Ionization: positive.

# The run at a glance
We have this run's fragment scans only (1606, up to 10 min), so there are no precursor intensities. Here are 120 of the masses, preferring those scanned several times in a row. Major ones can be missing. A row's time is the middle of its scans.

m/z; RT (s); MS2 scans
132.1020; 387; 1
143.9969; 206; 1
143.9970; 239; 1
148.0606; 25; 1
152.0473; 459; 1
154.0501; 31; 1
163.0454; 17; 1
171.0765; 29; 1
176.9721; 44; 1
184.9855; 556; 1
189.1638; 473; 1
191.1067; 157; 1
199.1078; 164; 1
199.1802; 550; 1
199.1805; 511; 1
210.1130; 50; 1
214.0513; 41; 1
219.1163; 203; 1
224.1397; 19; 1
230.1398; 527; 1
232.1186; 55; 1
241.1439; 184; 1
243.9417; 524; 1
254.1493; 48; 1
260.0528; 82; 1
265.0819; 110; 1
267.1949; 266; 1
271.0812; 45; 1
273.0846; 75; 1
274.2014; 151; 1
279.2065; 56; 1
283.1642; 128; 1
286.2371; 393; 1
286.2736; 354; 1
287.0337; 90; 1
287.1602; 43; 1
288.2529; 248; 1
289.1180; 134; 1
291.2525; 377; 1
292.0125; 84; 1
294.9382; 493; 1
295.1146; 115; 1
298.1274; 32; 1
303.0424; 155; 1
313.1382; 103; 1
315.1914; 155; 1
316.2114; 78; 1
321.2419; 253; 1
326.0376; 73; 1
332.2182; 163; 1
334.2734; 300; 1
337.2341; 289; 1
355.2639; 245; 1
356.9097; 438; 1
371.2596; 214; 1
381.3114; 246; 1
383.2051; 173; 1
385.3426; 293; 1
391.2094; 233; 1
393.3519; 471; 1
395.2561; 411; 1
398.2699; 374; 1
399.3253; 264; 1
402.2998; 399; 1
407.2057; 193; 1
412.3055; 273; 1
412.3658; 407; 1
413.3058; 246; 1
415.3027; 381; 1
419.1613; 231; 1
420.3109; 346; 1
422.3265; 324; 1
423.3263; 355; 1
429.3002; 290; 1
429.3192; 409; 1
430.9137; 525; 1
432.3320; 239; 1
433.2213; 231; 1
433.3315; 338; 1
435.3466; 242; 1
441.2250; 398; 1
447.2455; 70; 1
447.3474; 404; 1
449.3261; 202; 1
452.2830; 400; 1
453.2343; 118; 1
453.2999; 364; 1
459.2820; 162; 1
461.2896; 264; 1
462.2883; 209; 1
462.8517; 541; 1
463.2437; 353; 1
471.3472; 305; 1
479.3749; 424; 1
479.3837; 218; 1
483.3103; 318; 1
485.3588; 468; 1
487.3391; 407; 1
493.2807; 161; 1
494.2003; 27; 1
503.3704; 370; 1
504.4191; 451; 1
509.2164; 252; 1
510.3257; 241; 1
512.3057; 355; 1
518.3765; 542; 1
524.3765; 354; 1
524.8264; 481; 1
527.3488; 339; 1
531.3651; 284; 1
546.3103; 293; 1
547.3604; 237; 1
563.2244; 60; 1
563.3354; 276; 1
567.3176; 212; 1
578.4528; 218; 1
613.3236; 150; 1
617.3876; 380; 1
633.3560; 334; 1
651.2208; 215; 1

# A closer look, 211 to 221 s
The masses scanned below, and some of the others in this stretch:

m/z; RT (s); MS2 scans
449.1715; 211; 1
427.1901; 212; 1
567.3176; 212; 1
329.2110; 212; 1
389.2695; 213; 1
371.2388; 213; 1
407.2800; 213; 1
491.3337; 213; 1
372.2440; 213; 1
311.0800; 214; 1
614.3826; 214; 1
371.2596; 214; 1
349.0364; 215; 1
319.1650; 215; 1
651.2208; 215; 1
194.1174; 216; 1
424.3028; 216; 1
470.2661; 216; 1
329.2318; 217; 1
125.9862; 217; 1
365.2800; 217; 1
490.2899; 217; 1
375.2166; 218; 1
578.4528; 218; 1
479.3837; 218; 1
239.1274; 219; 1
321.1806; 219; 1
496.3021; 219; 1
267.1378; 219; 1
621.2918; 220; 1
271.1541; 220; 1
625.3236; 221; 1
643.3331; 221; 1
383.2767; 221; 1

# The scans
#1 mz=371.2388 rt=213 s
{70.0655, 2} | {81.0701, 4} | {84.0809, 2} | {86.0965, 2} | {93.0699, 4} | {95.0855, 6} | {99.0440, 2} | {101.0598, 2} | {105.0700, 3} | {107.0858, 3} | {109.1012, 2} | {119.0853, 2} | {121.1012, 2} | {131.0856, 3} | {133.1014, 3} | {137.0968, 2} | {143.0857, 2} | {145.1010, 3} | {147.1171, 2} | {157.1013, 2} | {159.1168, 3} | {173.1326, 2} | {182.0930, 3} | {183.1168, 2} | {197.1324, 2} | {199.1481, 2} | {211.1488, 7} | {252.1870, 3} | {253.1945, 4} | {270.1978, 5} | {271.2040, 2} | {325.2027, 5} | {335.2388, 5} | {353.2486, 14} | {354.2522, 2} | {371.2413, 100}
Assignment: Fragments with one fitting formula: 173.1326 C13H17+, 159.1168 C12H15+, 157.1013 C12H13+, 147.1171 C11H15+, 145.1010 C11H13+, 143.0857 C11H11+, 137.0968 C9H13O+, 133.1014 C10H13+, 131.0856 C10H11+, 121.1012 C9H13+, 119.0853 C9H11+, 109.1012 C8H13+, 107.0858 C8H11+, 105.0700 C8H9+, 95.0855 C7H11+, 93.0699 C7H9+, 86.0965 C5H12N+, 84.0809 C5H10N+, 81.0701 C6H9+, 70.0655 C4H8N+. Formula: undetermined. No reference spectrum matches.

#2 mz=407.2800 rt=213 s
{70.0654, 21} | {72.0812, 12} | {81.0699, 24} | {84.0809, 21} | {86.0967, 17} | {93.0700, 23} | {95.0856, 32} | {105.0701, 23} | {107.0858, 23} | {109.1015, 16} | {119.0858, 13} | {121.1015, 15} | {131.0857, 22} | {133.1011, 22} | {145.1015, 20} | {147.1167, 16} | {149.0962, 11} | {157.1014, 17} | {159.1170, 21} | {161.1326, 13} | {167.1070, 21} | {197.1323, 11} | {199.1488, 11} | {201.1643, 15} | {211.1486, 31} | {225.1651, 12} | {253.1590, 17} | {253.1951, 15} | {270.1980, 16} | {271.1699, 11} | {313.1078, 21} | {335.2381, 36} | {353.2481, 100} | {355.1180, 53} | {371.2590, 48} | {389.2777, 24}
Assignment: Neutral losses: 2 H2O to 371.2590, 3 H2O to 353.2481. Fragments with one fitting formula: 161.1326 C12H17+, 159.1170 C12H15+, 157.1014 C12H13+, 147.1167 C11H15+, 145.1015 C11H13+, 133.1011 C10H13+, 131.0857 C10H11+, 121.1015 C9H13+, 119.0858 C9H11+, 109.1015 C8H13+, 107.0858 C8H11+, 105.0701 C8H9+, 95.0856 C7H11+, 93.0700 C7H9+, 86.0967 C5H12N+, 84.0809 C5H10N+, 81.0699 C6H9+, 72.0812 C4H10N+, 70.0654 C4H8N+. Formula: undetermined. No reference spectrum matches.

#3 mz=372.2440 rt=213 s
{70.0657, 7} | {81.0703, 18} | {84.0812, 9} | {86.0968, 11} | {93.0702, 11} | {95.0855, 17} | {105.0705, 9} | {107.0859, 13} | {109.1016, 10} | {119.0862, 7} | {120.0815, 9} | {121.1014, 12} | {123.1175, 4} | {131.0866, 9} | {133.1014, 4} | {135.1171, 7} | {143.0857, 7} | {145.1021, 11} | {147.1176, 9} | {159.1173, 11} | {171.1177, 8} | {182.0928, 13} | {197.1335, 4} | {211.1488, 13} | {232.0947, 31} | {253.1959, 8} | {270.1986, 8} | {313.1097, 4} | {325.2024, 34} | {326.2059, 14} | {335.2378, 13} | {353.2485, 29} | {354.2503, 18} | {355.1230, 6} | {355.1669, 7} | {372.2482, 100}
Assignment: Fragments with one fitting formula: 171.1177 C13H15+, 159.1173 C12H15+, 147.1176 C11H15+, 145.1021 C11H13+, 143.0857 C11H11+, 135.1171 C10H15+, 133.1014 C10H13+, 131.0866 C10H11+, 123.1175 C9H15+, 121.1014 C9H13+, 120.0815 C8H10N+, 119.0862 C9H11+, 109.1016 C8H13+, 107.0859 C8H11+, 105.0705 C8H9+, 95.0855 C7H11+, 93.0702 C7H9+, 86.0968 C5H12N+, 84.0812 C5H10N+, 81.0703 C6H9+, 70.0657 C4H8N+. Formula: undetermined. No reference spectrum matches.

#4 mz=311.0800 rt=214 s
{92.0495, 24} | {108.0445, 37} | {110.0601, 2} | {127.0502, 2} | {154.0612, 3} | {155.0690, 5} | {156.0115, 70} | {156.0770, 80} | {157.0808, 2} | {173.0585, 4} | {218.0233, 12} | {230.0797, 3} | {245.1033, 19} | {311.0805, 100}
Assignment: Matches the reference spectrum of Sulfadimethoxine. Formula C12H14N4O4S, ion [M+H]+, structure COc1cc(NS(=O)(=O)c2ccc(N)cc2)nc(OC)n1. Could also be Sulfadoxine (COc1ncnc(NS(=O)(=O)c2ccc(N)cc2)c1OC). (Benzene and substituted derivatives).
Peaks:
- 311.0805: C12H15N4O4S+ precursor
- 245.1033: C12H13N4O2+ (H2O2S lost)
- 218.0233: C6H8N3O4S+ (C6H7N lost)
- 156.0770: C6H10N3O2+
- 156.0115: C6H6NO2S+
- 154.0612: C6H8N3O2+
- 127.0502: C5H7N2O2+
- 110.0601: C6H8NO+
- 108.0445: C6H6NO+
- 92.0495: C6H6N+

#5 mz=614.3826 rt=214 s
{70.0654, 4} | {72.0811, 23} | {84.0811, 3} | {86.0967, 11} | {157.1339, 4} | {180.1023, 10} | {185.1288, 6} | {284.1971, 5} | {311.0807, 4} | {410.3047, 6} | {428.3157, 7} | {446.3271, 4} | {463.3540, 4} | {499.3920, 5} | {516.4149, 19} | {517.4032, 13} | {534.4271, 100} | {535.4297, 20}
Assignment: Neutral losses: SO3 to 534.4271. Fragments with one fitting formula: 86.0967 C5H12N+, 72.0811 C4H10N+. Formula: undetermined. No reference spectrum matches.

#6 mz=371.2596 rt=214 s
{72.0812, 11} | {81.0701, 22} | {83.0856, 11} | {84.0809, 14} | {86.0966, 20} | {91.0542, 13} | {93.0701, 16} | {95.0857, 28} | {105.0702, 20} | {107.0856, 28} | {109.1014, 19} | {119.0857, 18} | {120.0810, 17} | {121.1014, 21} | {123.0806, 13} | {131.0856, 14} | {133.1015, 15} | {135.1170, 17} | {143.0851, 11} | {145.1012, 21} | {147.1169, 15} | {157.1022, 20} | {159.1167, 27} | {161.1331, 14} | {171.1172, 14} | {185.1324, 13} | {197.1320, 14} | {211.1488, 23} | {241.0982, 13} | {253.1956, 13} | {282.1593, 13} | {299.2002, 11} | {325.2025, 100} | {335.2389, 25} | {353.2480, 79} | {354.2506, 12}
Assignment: Neutral losses: H2O to 353.2480, 2 H2O to 335.2389. Fragments with one fitting formula: 171.1172 C13H15+, 161.1331 C12H17+, 159.1167 C12H15+, 157.1022 C12H13+, 147.1169 C11H15+, 145.1012 C11H13+, 143.0851 C11H11+, 135.1170 C10H15+, 133.1015 C10H13+, 131.0856 C10H11+, 121.1014 C9H13+, 120.0810 C8H10N+, 119.0857 C9H11+, 109.1014 C8H13+, 107.0856 C8H11+, 105.0702 C8H9+, 95.0857 C7H11+, 93.0701 C7H9+, 91.0542 C7H7+, 86.0966 C5H12N+, 84.0809 C5H10N+, 83.0856 C6H11+, 81.0701 C6H9+, 72.0812 C4H10N+. Formula: undetermined. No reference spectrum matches.

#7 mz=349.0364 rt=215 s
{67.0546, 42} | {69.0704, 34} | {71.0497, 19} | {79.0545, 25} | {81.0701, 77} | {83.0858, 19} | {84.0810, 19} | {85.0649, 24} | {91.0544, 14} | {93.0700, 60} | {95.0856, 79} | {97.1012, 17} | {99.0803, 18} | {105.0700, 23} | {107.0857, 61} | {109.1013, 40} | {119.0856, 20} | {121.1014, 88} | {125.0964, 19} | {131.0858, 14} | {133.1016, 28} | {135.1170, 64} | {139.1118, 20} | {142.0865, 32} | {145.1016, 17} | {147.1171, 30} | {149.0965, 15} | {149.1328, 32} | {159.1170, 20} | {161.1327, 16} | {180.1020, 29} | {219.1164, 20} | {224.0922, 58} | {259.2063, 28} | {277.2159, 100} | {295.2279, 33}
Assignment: Elutes with scan 4, and the two masses fit one molecule, C12H14N4O4S, as [M+H]+ there and [M+K]+ here. So this ion is probably C12H14KN4O4S+.
Peaks:
- 224.0922: C11H14NO4+
- 180.1020: C10H14NO2+
- 149.0965: C10H13O+
- 142.0865: C7H12NO2+
- 133.1016: C10H13+
- 131.0858: C10H11+
- 125.0964: C8H13O+
- 121.1014: C9H13+
- 119.0856: C9H11+
- 109.1013: C8H13+
- 107.0857: C8H11+
- 105.0700: C8H9+
- 99.0803: C6H11O+
- 95.0856: C7H11+
- 93.0700: C7H9+
- 91.0544: C7H7+
- 85.0649: C5H9O+
- 84.0810: C5H10N+
- 83.0858: C6H11+
- 81.0701: C6H9+
- 79.0545: C6H7+
- 71.0497: C4H7O+
- 69.0704: C5H9+
- 67.0546: C5H7+

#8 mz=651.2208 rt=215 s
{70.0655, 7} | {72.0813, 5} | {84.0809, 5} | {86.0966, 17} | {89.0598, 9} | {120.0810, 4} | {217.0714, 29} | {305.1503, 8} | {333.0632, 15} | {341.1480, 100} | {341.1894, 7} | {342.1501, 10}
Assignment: Fragments with one fitting formula: 89.0598 C4H9O2+, 86.0966 C5H12N+, 70.0655 C4H8N+. Formula: undetermined. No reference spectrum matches.

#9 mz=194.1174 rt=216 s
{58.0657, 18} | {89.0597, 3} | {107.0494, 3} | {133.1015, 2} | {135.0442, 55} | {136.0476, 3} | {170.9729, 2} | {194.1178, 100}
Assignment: Tentatively (4-carboxyphenyl)methyl-trimethylazanium, C[N+](C)(C)Cc1ccc(C(=O)O)cc1 (C11H16NO2, [M]+). (p = 0.56).
Peaks:
- 194.1178: C11H16NO2+ precursor
- 135.0442: C8H7O2+ (C3H9N lost)
- 107.0494: C7H7O+ (C4H9NO lost)
- 58.0657: C3H8N+
Ranked candidates for C11H16NO2 [M]+:
- (4-carboxyphenyl)methyl-trimethylazanium, C[N+](C)(C)Cc1ccc(C(=O)O)cc1, p=56%
- (3-carboxyphenyl)methyl-trimethylazanium, C[N+](C)(C)Cc1cccc(C(=O)O)c1, p=6%
- something else, p=38%

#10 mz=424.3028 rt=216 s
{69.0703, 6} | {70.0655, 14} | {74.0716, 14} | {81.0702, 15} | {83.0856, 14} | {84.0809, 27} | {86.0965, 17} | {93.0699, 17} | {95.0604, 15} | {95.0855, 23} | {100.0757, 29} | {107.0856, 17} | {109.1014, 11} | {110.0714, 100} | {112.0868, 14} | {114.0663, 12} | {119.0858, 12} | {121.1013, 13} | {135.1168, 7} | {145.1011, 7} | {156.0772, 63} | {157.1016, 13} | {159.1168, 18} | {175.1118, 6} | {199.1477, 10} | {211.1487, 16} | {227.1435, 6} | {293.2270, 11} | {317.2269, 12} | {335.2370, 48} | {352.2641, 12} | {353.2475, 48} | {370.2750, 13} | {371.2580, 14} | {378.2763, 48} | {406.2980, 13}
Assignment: Ion formula C24H42NO5+; adduct and structure open. (p = 0.93). Likely class: Steroids and steroid derivatives.
Peaks:
- 378.2763: C23H38O4+•
- 371.2580: C24H35O3+ (2 H2O + NH3 lost)
- 370.2750: C24H36NO2+ (3 H2O lost)
- 353.2475: C24H33O2+
- 352.2641: C24H34NO+
- 335.2370: C24H31O+
- 293.2270: C22H29+
- 227.1435: C16H19O+
- 211.1487: C16H19+
- 199.1477: C15H19+
- 175.1118: C12H15O+
- 159.1168: C12H15+
- 157.1016: C12H13+
- 145.1011: C11H13+
- 135.1168: C10H15+
- 121.1013: C9H13+
- 119.0858: C9H11+
- 109.1014: C8H13+
- 107.0856: C8H11+
- 95.0855: C7H11+
- 93.0699: C7H9+
- 83.0856: C6H11+
- 81.0702: C6H9+
- 69.0703: C5H9+

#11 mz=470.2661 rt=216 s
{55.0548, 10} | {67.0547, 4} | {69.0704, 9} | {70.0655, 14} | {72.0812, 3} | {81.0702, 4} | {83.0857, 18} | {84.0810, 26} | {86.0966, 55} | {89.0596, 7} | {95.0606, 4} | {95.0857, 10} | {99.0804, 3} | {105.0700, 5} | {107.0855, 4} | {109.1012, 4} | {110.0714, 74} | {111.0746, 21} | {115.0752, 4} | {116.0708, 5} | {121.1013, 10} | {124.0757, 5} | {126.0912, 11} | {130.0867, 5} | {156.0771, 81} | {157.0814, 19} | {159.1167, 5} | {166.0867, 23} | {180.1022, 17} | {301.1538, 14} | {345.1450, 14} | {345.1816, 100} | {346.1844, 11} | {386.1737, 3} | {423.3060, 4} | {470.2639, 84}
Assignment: Fragments with one fitting formula: 130.0867 C6H12NO2+, 121.1013 C9H13+, 105.0700 C8H9+, 95.0857 C7H11+, 89.0596 C4H9O2+, 86.0966 C5H12N+, 84.0810 C5H10N+, 83.0857 C6H11+, 70.0655 C4H8N+, 69.0704 C5H9+, 55.0548 C4H7+. Formula: undetermined. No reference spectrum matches.

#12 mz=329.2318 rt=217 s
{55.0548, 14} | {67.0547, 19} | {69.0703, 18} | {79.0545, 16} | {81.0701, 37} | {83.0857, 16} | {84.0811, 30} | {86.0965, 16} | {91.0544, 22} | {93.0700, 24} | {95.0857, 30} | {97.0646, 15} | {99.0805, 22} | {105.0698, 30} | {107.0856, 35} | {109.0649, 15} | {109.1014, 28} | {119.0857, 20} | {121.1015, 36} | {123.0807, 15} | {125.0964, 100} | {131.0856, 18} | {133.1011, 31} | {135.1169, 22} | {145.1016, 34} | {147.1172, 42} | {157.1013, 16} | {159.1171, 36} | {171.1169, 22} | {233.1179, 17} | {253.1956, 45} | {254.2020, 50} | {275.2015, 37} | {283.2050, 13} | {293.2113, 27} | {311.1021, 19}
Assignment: Neutral losses: 2 H2O to 293.2113, 3 H2O to 275.2015. Fragments with one fitting formula: 171.1169 C13H15+, 159.1171 C12H15+, 157.1013 C12H13+, 147.1172 C11H15+, 145.1016 C11H13+, 135.1169 C10H15+, 125.0964 C8H13O+, 123.0807 C8H11O+, 121.1015 C9H13+, 119.0857 C9H11+, 109.1014 C8H13+, 107.0856 C8H11+, 105.0698 C8H9+, 95.0857 C7H11+, 93.0700 C7H9+, 91.0544 C7H7+, 86.0965 C5H12N+, 84.0811 C5H10N+, 83.0857 C6H11+, 81.0701 C6H9+, 79.0545 C6H7+, 69.0703 C5H9+, 67.0547 C5H7+, 55.0548 C4H7+. Formula: undetermined. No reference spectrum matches.

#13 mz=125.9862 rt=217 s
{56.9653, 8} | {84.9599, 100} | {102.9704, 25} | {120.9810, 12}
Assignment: Probably not a sample metabolite as such: calcium adduct ion, CaC3H4NO2+. (p = 0.65)

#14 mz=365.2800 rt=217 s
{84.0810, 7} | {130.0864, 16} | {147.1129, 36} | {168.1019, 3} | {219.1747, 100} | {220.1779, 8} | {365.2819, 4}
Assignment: Likely formula C21H36N2O3 ([M+H]+, ion C21H37N2O3+). (p = 0.99). Likely class: Carboxylic acids and derivatives.
Peaks:
- 365.2819: C21H37N2O3+ precursor
- 219.1747: C15H23O+
- 147.1129: C6H15N2O2+
- 130.0864: C6H12NO2+
- 84.0810: C5H10N+
Ranked candidates for C21H36N2O3 [M+H]+:
- CC(C)(C)c1cc(CNCCCCC(N)C(=O)O)cc(C(C)(C)C)c1O (in silico), p=20%
- something else, p=80%

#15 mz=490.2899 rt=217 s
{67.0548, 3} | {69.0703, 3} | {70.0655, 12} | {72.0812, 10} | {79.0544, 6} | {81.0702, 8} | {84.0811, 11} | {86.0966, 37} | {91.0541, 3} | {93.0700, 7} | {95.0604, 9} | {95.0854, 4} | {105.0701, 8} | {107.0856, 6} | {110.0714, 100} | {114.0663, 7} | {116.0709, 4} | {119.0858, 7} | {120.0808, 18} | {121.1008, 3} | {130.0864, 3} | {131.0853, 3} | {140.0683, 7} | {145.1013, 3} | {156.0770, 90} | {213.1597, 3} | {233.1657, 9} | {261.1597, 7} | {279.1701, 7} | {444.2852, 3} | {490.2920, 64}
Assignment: Ion C26H40N3O6+; neutral C26H39N3O6, RDBE 9; structure open.
Peaks:
- 490.2920: C26H40N3O6+ precursor
- 279.1701: C15H23N2O3+
- 261.1597: C15H21N2O2+
- 233.1657: C14H21N2O+
- 156.0770: C6H10N3O2+
- 120.0808: C8H10N+
- 119.0858: C9H11+
- 114.0663: C4H8N3O+
- 110.0714: C5H8N3+
- 107.0856: C8H11+
- 105.0701: C8H9+
- 95.0604: C5H7N2+
- 93.0700: C7H9+
- 86.0966: C5H12N+
- 84.0811: C5H10N+
- 81.0702: C6H9+
- 79.0544: C6H7+
- 72.0812: C4H10N+
- 70.0655: C4H8N+

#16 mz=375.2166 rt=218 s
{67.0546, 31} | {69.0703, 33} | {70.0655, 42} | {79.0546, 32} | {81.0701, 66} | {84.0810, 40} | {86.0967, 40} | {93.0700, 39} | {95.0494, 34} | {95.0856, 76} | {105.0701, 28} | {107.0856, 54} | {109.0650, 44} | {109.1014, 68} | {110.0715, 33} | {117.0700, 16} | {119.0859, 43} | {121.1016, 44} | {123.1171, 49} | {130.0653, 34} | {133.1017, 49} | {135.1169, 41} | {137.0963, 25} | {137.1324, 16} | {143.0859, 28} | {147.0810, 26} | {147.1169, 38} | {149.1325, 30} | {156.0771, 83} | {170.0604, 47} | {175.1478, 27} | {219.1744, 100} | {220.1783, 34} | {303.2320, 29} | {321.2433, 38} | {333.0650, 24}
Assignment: Fragments with one fitting formula: 149.1325 C11H17+, 147.1169 C11H15+, 143.0859 C11H11+, 137.1324 C10H17+, 135.1169 C10H15+, 133.1017 C10H13+, 130.0653 C9H8N+, 123.1171 C9H15+, 121.1016 C9H13+, 119.0859 C9H11+, 117.0700 C9H9+, 109.1014 C8H13+, 109.0650 C7H9O+, 107.0856 C8H11+, 105.0701 C8H9+, 95.0856 C7H11+, 95.0494 C6H7O+, 93.0700 C7H9+, 86.0967 C5H12N+, 84.0810 C5H10N+, 81.0701 C6H9+, 79.0546 C6H7+, 70.0655 C4H8N+, 69.0703 C5H9+, 67.0546 C5H7+. Formula: undetermined. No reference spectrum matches.

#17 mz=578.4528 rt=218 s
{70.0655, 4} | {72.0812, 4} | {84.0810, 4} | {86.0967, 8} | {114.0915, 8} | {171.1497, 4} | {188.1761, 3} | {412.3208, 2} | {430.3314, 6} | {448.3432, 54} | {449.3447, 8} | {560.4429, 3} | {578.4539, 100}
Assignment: Tentatively CC(=O)NCCCCNCCCNC(=O)CCC(C)C1CCC2C3C(O)C(O)C4CC(O)CCC4(C)C3CCC12C (C33H59N3O5, [M+H]+). (p = 0.53). Likely class: Steroids and steroid derivatives.
Peaks:
- 578.4539: C33H60N3O5+ precursor
- 560.4429: C33H58N3O4+ (H2O lost)
- 448.3432: C27H46NO4+
- 430.3314: C27H44NO3+
- 188.1761: C9H22N3O+
- 171.1497: C9H19N2O+
- 114.0915: C6H12NO+
- 86.0967: C5H12N+
- 84.0810: C5H10N+
- 72.0812: C4H10N+
- 70.0655: C4H8N+
Ranked candidates for C33H59N3O5 [M+H]+:
- CC(=O)NCCCCNCCCNC(=O)CCC(C)C1CCC2C3C(O)C(O)C4CC(O)CCC4(C)C3CCC12C, p=53%
- N-acetyl-spermidine-CA, CC(=O)NCCCCNCCCNC(=O)CCC(C)C1CCC2C3C(O)CC4CC(O)CCC4(C)C3CC(O)C12C, p=5%
- something else, p=42%

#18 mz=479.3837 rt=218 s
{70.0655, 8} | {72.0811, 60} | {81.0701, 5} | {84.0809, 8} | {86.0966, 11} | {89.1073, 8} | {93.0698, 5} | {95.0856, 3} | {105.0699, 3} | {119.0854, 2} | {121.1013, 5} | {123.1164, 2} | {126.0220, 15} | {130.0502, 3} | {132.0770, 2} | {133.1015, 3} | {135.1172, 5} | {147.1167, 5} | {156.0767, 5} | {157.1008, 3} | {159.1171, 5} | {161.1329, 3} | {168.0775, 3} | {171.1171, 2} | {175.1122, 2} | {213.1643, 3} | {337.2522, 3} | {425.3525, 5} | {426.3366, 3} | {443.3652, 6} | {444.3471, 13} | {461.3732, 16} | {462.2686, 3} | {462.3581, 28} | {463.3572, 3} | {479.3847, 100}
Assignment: Likely formula C28H50N2O4 ([M+H]+, ion C28H51N2O4+). (p = 0.94). Likely class: Steroids and steroid derivatives.
Peaks:
- 479.3847: C28H51N2O4+ precursor
- 462.3581: C28H48NO4+ (NH3 lost)
- 461.3732: C28H49N2O3+ (H2O lost)
- 444.3471: C28H46NO3+ (H2O + NH3 lost)
- 443.3652: C28H47N2O2+ (2 H2O lost)
- 426.3366: C28H44NO2+ (2 H2O + NH3 lost)
- 425.3525: C28H45N2O+ (3 H2O lost)
- 213.1643: C16H21+
- 161.1329: C12H17+
- 159.1171: C12H15+
- 157.1008: C12H13+
- 147.1167: C11H15+
- 135.1172: C10H15+
- 133.1015: C10H13+
- 130.0502: C5H8NO3+
- 121.1013: C9H13+
- 119.0854: C9H11+
- 105.0699: C8H9+
- 95.0856: C7H11+
- 93.0698: C7H9+
- 89.1073: C4H13N2+
- 86.0966: C5H12N+
- 84.0809: C5H10N+
- 81.0701: C6H9+
- 72.0811: C4H10N+
- 70.0655: C4H8N+
Ranked candidates for C28H50N2O4 [M+H]+:
- CC(CCC(=O)NCCCCN)C1CCC2C3C(O)C(O)C4CC(O)CCC4(C)C3CCC12C (in silico), p=17%
- Putrescine-CA, CC(CCC(=O)NCCCCN)C1CCC2C3C(O)CC4CC(O)CCC4(C)C3CC(O)C12C, p=4%
- something else, p=79%

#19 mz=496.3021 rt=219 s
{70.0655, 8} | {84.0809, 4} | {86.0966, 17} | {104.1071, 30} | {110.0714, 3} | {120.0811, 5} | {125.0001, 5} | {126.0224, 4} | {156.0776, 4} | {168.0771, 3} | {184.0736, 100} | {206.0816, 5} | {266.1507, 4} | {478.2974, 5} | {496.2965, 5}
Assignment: [M+H]+ of PC 15:0, C23H46NO8P. (p = 0.92).
Peaks:
- 266.1507: C11H25NO4P+
- 206.0816: C11H12NO3+
- 184.0736: C5H15NO4P+
- 156.0776: C4H15NO3P+
- 125.0001: C2H6O4P+
- 120.0811: C8H10N+
- 104.1071: C5H14NO+
- 86.0966: C5H12N+
- 70.0655: C4H8N+

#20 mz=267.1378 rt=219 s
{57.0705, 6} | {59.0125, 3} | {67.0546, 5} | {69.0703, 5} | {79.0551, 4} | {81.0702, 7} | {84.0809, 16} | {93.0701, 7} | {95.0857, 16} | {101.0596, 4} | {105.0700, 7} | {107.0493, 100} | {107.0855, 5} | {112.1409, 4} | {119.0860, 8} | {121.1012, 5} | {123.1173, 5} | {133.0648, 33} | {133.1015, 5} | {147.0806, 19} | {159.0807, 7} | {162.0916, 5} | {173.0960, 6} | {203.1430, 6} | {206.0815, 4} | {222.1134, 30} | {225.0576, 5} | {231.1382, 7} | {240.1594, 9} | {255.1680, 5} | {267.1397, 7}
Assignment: Fragments with one fitting formula: 133.1015 C10H13+, 119.0860 C9H11+, 107.0855 C8H11+, 105.0700 C8H9+, 95.0857 C7H11+, 93.0701 C7H9+, 84.0809 C5H10N+, 81.0702 C6H9+, 69.0703 C5H9+, 67.0546 C5H7+, 57.0705 C4H9+. Formula: undetermined. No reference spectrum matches.

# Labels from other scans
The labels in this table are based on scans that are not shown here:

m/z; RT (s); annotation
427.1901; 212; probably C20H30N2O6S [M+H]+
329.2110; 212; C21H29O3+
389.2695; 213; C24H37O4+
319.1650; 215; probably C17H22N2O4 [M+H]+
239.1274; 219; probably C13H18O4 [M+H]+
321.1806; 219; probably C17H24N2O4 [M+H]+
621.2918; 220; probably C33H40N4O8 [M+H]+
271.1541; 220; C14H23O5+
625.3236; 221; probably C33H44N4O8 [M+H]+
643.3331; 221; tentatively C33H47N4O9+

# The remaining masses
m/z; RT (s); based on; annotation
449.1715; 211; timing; probably [M+Na]+ of the molecule that gives 427.1901 (C20H30N2O6S)
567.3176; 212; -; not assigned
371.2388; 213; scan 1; not assigned
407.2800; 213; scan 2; not assigned
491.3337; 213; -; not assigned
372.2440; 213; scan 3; not assigned
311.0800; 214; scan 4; putatively Sulfadimethoxine or an isomer, C12H14N4O4S [M+H]+, often an added standard
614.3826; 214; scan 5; not assigned
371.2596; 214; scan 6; not assigned
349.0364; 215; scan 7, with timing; probably [M+K]+ of the molecule that gives 311.0800 (putatively Sulfadimethoxine or an isomer), often an added standard
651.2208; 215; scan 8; not assigned
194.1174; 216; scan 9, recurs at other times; tentatively (4-carboxyphenyl)methyl-trimethylazanium, C11H16NO2 [M]+, usually a lab contaminant (perhaps background, or a peak's tail)
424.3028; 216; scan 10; C24H42NO5+
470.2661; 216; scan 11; not assigned
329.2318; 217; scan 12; not assigned
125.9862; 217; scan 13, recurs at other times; probably a calcium adduct ion (perhaps background, or a peak's tail)
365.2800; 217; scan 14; probably C21H36N2O3 [M+H]+
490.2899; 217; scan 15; C26H40N3O6+
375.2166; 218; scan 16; not assigned
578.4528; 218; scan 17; tentatively CC(=O)NCCCCNCCCNC(=O)CCC(C)C1CCC2C3C(O)C(O)C4CC(O)CCC4(C)C3CCC12C, C33H59N3O5 [M+H]+
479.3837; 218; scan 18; probably C28H50N2O4 [M+H]+
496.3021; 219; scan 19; PC 15:0, C23H46NO8P [M+H]+
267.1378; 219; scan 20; not assigned
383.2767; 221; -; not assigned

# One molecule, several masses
- At 212 s, 2 masses probably come from one molecule, C20H30N2O6S: 427.1901 [M+H]+ and 449.1715 [M+Na]+.
- At 214 s, 2 masses probably come from one molecule, putatively Sulfadimethoxine or an isomer (C12H14N4O4S), often an added standard: 311.0800 [M+H]+ and 349.0364 [M+K]+.